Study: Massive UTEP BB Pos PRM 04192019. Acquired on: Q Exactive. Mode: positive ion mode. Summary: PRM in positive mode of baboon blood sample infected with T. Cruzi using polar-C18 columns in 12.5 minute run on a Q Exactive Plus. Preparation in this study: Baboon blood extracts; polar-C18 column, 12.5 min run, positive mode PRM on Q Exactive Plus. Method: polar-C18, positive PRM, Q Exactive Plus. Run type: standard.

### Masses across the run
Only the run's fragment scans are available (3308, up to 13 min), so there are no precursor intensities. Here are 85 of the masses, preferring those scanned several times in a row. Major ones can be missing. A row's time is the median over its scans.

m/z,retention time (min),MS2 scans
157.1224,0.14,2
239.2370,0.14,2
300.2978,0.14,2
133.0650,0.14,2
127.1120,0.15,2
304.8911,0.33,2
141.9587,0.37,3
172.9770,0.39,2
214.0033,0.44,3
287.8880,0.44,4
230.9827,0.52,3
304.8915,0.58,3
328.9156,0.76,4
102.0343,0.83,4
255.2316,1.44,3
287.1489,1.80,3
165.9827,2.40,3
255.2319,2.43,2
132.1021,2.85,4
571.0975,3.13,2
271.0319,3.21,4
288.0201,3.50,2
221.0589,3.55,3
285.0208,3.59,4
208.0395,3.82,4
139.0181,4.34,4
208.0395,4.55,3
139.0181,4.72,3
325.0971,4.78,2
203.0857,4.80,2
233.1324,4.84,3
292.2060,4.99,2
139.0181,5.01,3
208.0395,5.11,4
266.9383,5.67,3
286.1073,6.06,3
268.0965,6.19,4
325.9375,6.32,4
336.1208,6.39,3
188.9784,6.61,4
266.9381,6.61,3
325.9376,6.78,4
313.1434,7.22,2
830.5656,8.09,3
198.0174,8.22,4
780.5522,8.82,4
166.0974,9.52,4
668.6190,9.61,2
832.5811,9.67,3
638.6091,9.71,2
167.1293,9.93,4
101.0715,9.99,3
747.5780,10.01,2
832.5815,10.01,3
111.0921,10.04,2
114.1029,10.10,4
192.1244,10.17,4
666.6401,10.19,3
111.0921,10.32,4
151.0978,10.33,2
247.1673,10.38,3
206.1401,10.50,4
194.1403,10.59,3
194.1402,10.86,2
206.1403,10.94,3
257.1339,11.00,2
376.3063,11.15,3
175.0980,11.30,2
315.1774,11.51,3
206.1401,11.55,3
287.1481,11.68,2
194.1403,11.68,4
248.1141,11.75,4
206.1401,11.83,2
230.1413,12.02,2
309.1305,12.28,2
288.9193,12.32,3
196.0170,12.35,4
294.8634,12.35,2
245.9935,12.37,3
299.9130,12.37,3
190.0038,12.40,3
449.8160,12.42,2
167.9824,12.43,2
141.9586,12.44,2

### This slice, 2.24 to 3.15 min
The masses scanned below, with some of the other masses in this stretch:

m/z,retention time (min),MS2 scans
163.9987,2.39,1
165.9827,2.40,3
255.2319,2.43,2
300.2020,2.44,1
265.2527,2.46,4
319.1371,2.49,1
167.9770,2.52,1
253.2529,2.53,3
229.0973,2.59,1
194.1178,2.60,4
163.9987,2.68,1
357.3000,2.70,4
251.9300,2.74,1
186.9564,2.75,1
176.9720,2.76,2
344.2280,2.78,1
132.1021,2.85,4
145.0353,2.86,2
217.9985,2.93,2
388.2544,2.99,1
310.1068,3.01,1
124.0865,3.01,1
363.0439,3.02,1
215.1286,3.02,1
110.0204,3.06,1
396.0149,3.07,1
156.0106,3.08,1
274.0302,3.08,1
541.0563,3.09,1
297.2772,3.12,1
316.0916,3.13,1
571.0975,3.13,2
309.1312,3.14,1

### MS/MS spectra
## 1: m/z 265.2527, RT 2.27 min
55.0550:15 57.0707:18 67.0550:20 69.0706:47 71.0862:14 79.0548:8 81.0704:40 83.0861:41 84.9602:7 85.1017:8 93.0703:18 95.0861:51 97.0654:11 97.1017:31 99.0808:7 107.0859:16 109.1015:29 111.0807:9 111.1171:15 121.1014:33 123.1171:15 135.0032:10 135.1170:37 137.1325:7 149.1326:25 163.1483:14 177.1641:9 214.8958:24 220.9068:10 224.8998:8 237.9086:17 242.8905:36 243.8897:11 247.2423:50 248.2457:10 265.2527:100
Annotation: The ion is C18H33O+. Possibly formed in the source. Confidence 1.00.
Assigned peaks: 55.0550 C4H7+; 57.0707 C4H9+; 67.0550 C5H7+; 69.0706 C5H9+; 71.0862 C5H11+; 79.0548 C6H7+; 81.0704 C6H9+; 83.0861 C6H11+; 85.1017 C6H13+; 93.0703 C7H9+; 95.0861 C7H11+; 97.0654 C6H9O+; 97.1017 C7H13+; 99.0808 C6H11O+; 107.0859 C8H11+; 109.1015 C8H13+; 111.0807 C7H11O+; 111.1171 C8H15+; 121.1014 C9H13+; 123.1171 C9H15+; 135.1170 C10H15+; 137.1325 C10H17+; 149.1326 C11H17+; 163.1483 C12H19+; 177.1641 C13H21+ loss of C5H12O; 247.2423 C18H31+ loss of H2O; 265.2527 C18H33O+ (precursor)

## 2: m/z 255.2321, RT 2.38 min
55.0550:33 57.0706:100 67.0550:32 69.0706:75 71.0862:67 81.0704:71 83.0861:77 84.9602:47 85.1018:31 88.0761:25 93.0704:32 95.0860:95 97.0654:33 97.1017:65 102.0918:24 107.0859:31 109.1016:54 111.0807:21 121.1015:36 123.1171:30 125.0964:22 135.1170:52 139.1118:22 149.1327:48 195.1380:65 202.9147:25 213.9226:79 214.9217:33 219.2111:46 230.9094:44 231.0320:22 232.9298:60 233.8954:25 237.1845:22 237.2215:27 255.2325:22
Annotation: The ion is C16H31O2+. Confidence 1.00. Class: Fatty Acyls.
Assigned peaks: 55.0550 C4H7+; 57.0706 C4H9+; 67.0550 C5H7+; 69.0706 C5H9+; 71.0862 C5H11+; 81.0704 C6H9+; 83.0861 C6H11+; 85.1018 C6H13+; 93.0704 C7H9+; 95.0860 C7H11+; 97.0654 C6H9O+; 97.1017 C7H13+; 107.0859 C8H11+; 109.1016 C8H13+; 111.0807 C7H11O+; 121.1015 C9H13+; 123.1171 C9H15+; 125.0964 C8H13O+; 135.1170 C10H15+; 139.1118 C9H15O+; 219.2111 C16H27+ loss of 2 H2O; 237.2215 C16H29O+ loss of H2O; 255.2325 C16H31O2+ (precursor)

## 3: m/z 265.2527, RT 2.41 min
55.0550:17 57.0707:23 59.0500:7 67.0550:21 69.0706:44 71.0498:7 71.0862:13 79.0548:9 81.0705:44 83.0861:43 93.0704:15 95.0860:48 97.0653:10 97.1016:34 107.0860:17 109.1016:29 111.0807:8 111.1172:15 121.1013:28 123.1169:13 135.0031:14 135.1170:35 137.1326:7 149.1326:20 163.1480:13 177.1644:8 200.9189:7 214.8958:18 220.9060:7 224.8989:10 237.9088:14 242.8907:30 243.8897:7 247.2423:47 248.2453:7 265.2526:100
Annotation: The ion is C18H33O+. Confidence 1.00. Class: Fatty Acyls.
Assigned peaks: 55.0550 C4H7+; 57.0707 C4H9+; 59.0500 C3H7O+; 67.0550 C5H7+; 69.0706 C5H9+; 71.0498 C4H7O+; 71.0862 C5H11+; 79.0548 C6H7+; 81.0705 C6H9+; 83.0861 C6H11+; 93.0704 C7H9+; 95.0860 C7H11+; 97.0653 C6H9O+; 97.1016 C7H13+; 107.0860 C8H11+; 109.1016 C8H13+; 111.0807 C7H11O+; 111.1172 C8H15+; 121.1013 C9H13+; 123.1169 C9H15+; 135.1170 C10H15+; 137.1326 C10H17+; 149.1326 C11H17+; 163.1480 C12H19+; 177.1644 C13H21+ loss of C5H12O; 247.2423 C18H31+ loss of H2O; 265.2526 C18H33O+ (precursor)

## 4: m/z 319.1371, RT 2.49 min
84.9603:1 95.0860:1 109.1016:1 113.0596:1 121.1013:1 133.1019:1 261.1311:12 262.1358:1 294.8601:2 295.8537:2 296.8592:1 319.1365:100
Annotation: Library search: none. Candidate ion formulas, none certain: C18H23O3S+, score 0.16; C12H24NaO8+, score 0.13. Low-mass fragments fit 121.1013 C9H13+, 95.0860 C7H11+.

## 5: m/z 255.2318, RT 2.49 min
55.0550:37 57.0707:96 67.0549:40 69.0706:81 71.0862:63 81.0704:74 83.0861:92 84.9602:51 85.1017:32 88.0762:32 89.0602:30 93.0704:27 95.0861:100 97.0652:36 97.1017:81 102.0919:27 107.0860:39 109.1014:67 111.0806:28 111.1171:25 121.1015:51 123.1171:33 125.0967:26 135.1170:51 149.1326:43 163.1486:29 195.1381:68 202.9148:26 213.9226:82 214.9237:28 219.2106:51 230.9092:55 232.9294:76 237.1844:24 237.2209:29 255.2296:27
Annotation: The ion is C16H31O2+. Confidence 1.00.
Assigned peaks: 55.0550 C4H7+; 57.0707 C4H9+; 67.0549 C5H7+; 69.0706 C5H9+; 71.0862 C5H11+; 81.0704 C6H9+; 83.0861 C6H11+; 85.1017 C6H13+; 93.0704 C7H9+; 95.0861 C7H11+; 97.0652 C6H9O+; 97.1017 C7H13+; 107.0860 C8H11+; 109.1014 C8H13+; 111.0806 C7H11O+; 111.1171 C8H15+; 121.1015 C9H13+; 123.1171 C9H15+; 125.0967 C8H13O+; 135.1170 C10H15+; 219.2106 C16H27+ loss of 2 H2O; 237.2209 C16H29O+ loss of H2O; 255.2296 C16H31O2+ (precursor)

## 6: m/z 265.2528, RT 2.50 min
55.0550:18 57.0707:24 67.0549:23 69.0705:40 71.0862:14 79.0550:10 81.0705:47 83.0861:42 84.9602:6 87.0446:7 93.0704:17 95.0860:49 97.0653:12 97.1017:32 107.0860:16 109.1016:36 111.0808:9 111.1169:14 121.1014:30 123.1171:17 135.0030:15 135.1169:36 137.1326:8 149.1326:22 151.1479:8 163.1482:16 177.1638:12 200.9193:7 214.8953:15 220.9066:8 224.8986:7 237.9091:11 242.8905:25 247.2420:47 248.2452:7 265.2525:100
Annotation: The ion is C18H33O+. Confidence 1.00.
Assigned peaks: 55.0550 C4H7+; 57.0707 C4H9+; 67.0549 C5H7+; 69.0705 C5H9+; 71.0862 C5H11+; 79.0550 C6H7+; 81.0705 C6H9+; 83.0861 C6H11+; 93.0704 C7H9+; 95.0860 C7H11+; 97.0653 C6H9O+; 97.1017 C7H13+; 107.0860 C8H11+; 109.1016 C8H13+; 111.0808 C7H11O+; 111.1169 C8H15+; 121.1014 C9H13+; 123.1171 C9H15+; 135.1169 C10H15+; 137.1326 C10H17+; 149.1326 C11H17+; 151.1479 C11H19+; 163.1482 C12H19+; 177.1638 C13H21+ loss of C5H12O; 247.2420 C18H31+ loss of H2O; 265.2525 C18H33O+ (precursor)

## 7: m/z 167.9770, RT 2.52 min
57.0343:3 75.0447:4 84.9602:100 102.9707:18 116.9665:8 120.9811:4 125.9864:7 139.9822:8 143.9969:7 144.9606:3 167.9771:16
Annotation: Reads as inorganic or metal-containing ion. Confidence 0.80.

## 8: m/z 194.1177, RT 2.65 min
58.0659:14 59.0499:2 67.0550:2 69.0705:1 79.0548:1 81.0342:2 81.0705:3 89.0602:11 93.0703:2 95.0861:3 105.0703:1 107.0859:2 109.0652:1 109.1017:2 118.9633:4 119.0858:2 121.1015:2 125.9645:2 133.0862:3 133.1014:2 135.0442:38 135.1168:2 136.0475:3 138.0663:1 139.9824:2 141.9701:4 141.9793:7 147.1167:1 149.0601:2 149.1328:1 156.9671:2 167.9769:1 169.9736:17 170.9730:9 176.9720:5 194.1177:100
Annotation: C11H16NO2+; most likely C11H15NO2 as [M+H]+. No structure assigned. Confidence 0.79.
Assigned peaks: 58.0659 C3H8N+; 59.0499 C3H7O+; 67.0550 C5H7+; 81.0342 C5H5O+; 81.0705 C6H9+; 93.0703 C7H9+; 95.0861 C7H11+ loss of C4H5NO2; 107.0859 C8H11+ loss of C3H5NO2; 109.1017 C8H13+ loss of C3H3NO2; 119.0858 C9H11+ loss of C2H5NO2; 121.1015 C9H13+ loss of C2H3NO2; 133.1014 C10H13+ loss of CH3NO2; 135.0442 C8H7O2+ loss of C3H9N; 135.1168 C10H15+ loss of CHNO2; 194.1177 C11H16NO2+ (precursor)

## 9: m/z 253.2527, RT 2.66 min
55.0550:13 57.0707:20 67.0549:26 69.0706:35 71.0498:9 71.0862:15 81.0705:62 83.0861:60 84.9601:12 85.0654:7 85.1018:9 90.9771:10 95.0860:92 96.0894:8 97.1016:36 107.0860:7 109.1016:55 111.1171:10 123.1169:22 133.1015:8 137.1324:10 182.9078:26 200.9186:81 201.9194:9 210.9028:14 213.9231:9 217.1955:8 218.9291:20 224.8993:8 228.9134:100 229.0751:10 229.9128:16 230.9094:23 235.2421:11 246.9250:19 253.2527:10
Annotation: C17H33O+; most likely C17H32O as [M+H]+. No structure assigned. Confidence 0.79.
Assigned peaks: 55.0550 C4H7+; 57.0707 C4H9+; 67.0549 C5H7+; 69.0706 C5H9+; 71.0498 C4H7O+; 71.0862 C5H11+; 81.0705 C6H9+; 83.0861 C6H11+; 85.0654 C5H9O+; 85.1018 C6H13+; 95.0860 C7H11+; 97.1016 C7H13+; 107.0860 C8H11+; 109.1016 C8H13+; 111.1171 C8H15+; 123.1169 C9H15+; 137.1324 C10H17+; 235.2421 C17H31+ loss of H2O; 253.2527 C17H33O+ (precursor)

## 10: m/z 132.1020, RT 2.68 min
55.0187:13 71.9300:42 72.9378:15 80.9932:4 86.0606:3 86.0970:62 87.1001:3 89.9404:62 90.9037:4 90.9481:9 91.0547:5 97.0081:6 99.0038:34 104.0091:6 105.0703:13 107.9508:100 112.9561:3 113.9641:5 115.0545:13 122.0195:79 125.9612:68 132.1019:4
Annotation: The ion is C6H14NO2+. Much of the strong signal is not assigned to this ion.

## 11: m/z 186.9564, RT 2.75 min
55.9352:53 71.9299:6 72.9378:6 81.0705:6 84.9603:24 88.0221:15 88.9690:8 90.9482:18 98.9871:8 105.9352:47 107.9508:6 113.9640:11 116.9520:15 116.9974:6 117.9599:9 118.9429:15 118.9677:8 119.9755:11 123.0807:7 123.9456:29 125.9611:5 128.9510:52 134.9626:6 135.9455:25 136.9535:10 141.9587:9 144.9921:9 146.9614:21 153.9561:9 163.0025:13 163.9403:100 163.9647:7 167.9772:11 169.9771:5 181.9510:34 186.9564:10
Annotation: Reads as inorganic or metal-containing ion. Confidence 0.80.

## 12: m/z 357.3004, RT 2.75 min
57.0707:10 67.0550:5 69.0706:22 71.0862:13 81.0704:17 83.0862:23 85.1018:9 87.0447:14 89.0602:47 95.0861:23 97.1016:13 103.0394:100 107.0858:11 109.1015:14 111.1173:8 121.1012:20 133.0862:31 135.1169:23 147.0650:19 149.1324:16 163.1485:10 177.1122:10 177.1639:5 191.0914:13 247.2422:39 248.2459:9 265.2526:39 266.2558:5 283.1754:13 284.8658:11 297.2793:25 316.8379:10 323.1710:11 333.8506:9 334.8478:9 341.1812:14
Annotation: A weak lead: MG 18:1, C21H40O4, [M+H]+. Confidence 0.56.
Assigned peaks: 57.0707 C4H9+; 67.0550 C5H7+; 69.0706 C5H9+; 71.0862 C5H11+; 81.0704 C6H9+; 83.0862 C6H11+; 85.1018 C6H13+; 87.0447 C4H7O2+; 95.0861 C7H11+; 97.1016 C7H13+; 103.0394 C4H7O3+; 107.0858 C8H11+; 109.1015 C8H13+; 111.1173 C8H15+; 121.1012 C9H13+; 135.1169 C10H15+; 147.0650 C6H11O4+; 149.1324 C11H17+; 163.1485 C12H19+; 177.1639 C13H21+; 247.2422 C18H31+; 265.2526 C18H33O+ loss of C3H8O3; 297.2793 C19H37O2+ loss of C2H4O2

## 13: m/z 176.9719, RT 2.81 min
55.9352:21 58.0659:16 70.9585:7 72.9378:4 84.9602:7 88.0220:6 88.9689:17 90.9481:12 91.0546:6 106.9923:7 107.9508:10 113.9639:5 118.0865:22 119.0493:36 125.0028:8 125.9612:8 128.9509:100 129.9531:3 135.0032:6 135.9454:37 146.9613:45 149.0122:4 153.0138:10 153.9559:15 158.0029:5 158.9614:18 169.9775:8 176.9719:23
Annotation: Reads as inorganic or metal-containing ion. Confidence 0.80.

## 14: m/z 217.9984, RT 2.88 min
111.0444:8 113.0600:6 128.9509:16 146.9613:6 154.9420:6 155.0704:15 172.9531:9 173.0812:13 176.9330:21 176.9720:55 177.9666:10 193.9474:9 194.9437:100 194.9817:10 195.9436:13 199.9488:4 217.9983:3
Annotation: Reads as inorganic or metal-containing ion. Confidence 0.80.

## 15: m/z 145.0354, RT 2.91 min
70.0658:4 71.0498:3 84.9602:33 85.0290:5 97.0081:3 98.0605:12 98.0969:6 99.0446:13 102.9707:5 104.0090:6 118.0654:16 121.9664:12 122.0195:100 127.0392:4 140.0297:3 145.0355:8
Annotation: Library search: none. No confident formula.

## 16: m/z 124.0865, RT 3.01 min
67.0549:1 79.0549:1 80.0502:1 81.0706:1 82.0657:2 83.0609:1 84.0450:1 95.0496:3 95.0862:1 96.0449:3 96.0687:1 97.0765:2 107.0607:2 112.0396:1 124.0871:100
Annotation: The ion is C6H10N3+. Confidence 0.95.
Assigned peaks: 67.0549 C5H7+ loss of CH3N3; 80.0502 C5H6N+ loss of CH4N2; 82.0657 C5H8N+ loss of CH2N2; 83.0609 C4H7N2+ loss of C2H3N; 97.0765 C5H9N2+ loss of HCN; 107.0607 C6H7N2+ loss of NH3; 124.0871 C6H10N3+ (precursor)

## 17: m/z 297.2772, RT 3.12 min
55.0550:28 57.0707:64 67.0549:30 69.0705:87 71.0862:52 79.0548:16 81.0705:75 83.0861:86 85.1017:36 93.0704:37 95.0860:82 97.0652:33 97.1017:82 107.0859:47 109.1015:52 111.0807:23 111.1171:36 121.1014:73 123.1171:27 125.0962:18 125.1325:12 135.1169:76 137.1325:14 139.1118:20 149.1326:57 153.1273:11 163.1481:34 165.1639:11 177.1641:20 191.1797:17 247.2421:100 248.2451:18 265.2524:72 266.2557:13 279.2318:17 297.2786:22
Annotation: A weak lead: FA 18:1 methyl ester, C19H36O2, [M+H]+. Confidence 0.65.
Assigned peaks: 55.0550 C4H7+; 57.0707 C4H9+; 67.0549 C5H7+; 69.0705 C5H9+; 71.0862 C5H11+; 79.0548 C6H7+; 81.0705 C6H9+; 83.0861 C6H11+; 85.1017 C6H13+; 93.0704 C7H9+; 95.0860 C7H11+; 97.0652 C6H9O+; 97.1017 C7H13+; 107.0859 C8H11+; 109.1015 C8H13+; 111.0807 C7H11O+; 111.1171 C8H15+; 121.1014 C9H13+; 123.1171 C9H15+; 125.0962 C8H13O+; 125.1325 C9H17+; 135.1169 C10H15+; 137.1325 C10H17+; 139.1118 C9H15O+; 149.1326 C11H17+; 153.1273 C10H17O+; 163.1481 C12H19+; 165.1639 C12H21+; 247.2421 C18H31+; 265.2524 C18H33O+ loss of CH4O; 297.2786 C19H37O2+ (precursor)

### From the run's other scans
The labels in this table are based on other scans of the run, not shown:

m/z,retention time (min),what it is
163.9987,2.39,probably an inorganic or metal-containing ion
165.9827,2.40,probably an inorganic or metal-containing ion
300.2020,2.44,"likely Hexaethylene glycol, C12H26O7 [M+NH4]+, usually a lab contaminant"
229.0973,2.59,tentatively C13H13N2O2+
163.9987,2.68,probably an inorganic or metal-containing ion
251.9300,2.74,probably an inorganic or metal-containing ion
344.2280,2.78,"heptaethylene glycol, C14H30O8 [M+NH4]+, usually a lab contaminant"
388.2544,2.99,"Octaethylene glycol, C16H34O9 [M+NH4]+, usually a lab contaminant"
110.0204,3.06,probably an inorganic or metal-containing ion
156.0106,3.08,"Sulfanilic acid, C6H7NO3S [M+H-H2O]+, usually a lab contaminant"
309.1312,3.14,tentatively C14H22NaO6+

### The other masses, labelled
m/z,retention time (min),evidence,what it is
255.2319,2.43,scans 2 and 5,C16H31O2+
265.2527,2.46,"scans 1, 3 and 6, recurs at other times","C18H33O+ (perhaps background, or a peak's tail)"
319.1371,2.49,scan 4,unassigned
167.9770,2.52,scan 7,probably an inorganic or metal-containing ion
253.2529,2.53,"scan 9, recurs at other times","probably C17H32O [M+H]+ (perhaps background, or a peak's tail)"
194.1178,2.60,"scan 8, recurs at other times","probably C11H15NO2 [M+H]+ (perhaps background, or a peak's tail)"
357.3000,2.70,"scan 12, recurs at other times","tentatively MG 18:1, C21H40O4 [M+H]+ (perhaps background, or a peak's tail)"
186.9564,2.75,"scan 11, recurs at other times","probably an inorganic or metal-containing ion (perhaps background, or a peak's tail)"
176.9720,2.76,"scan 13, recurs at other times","probably an inorganic or metal-containing ion (perhaps background, or a peak's tail)"
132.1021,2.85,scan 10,probably C6H14NO2+ (the spectrum may be mixed)
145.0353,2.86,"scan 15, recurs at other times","unassigned (perhaps background, or a peak's tail)"
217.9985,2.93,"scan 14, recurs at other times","probably an inorganic or metal-containing ion (perhaps background, or a peak's tail)"
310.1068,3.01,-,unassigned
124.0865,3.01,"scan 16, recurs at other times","C6H10N3+ (perhaps background, or a peak's tail)"
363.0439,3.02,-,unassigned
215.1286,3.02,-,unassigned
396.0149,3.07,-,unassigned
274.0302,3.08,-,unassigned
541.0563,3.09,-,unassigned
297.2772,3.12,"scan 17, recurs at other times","tentatively FA 18:1 methyl ester, C19H36O2 [M+H]+ (perhaps background, or a peak's tail)"
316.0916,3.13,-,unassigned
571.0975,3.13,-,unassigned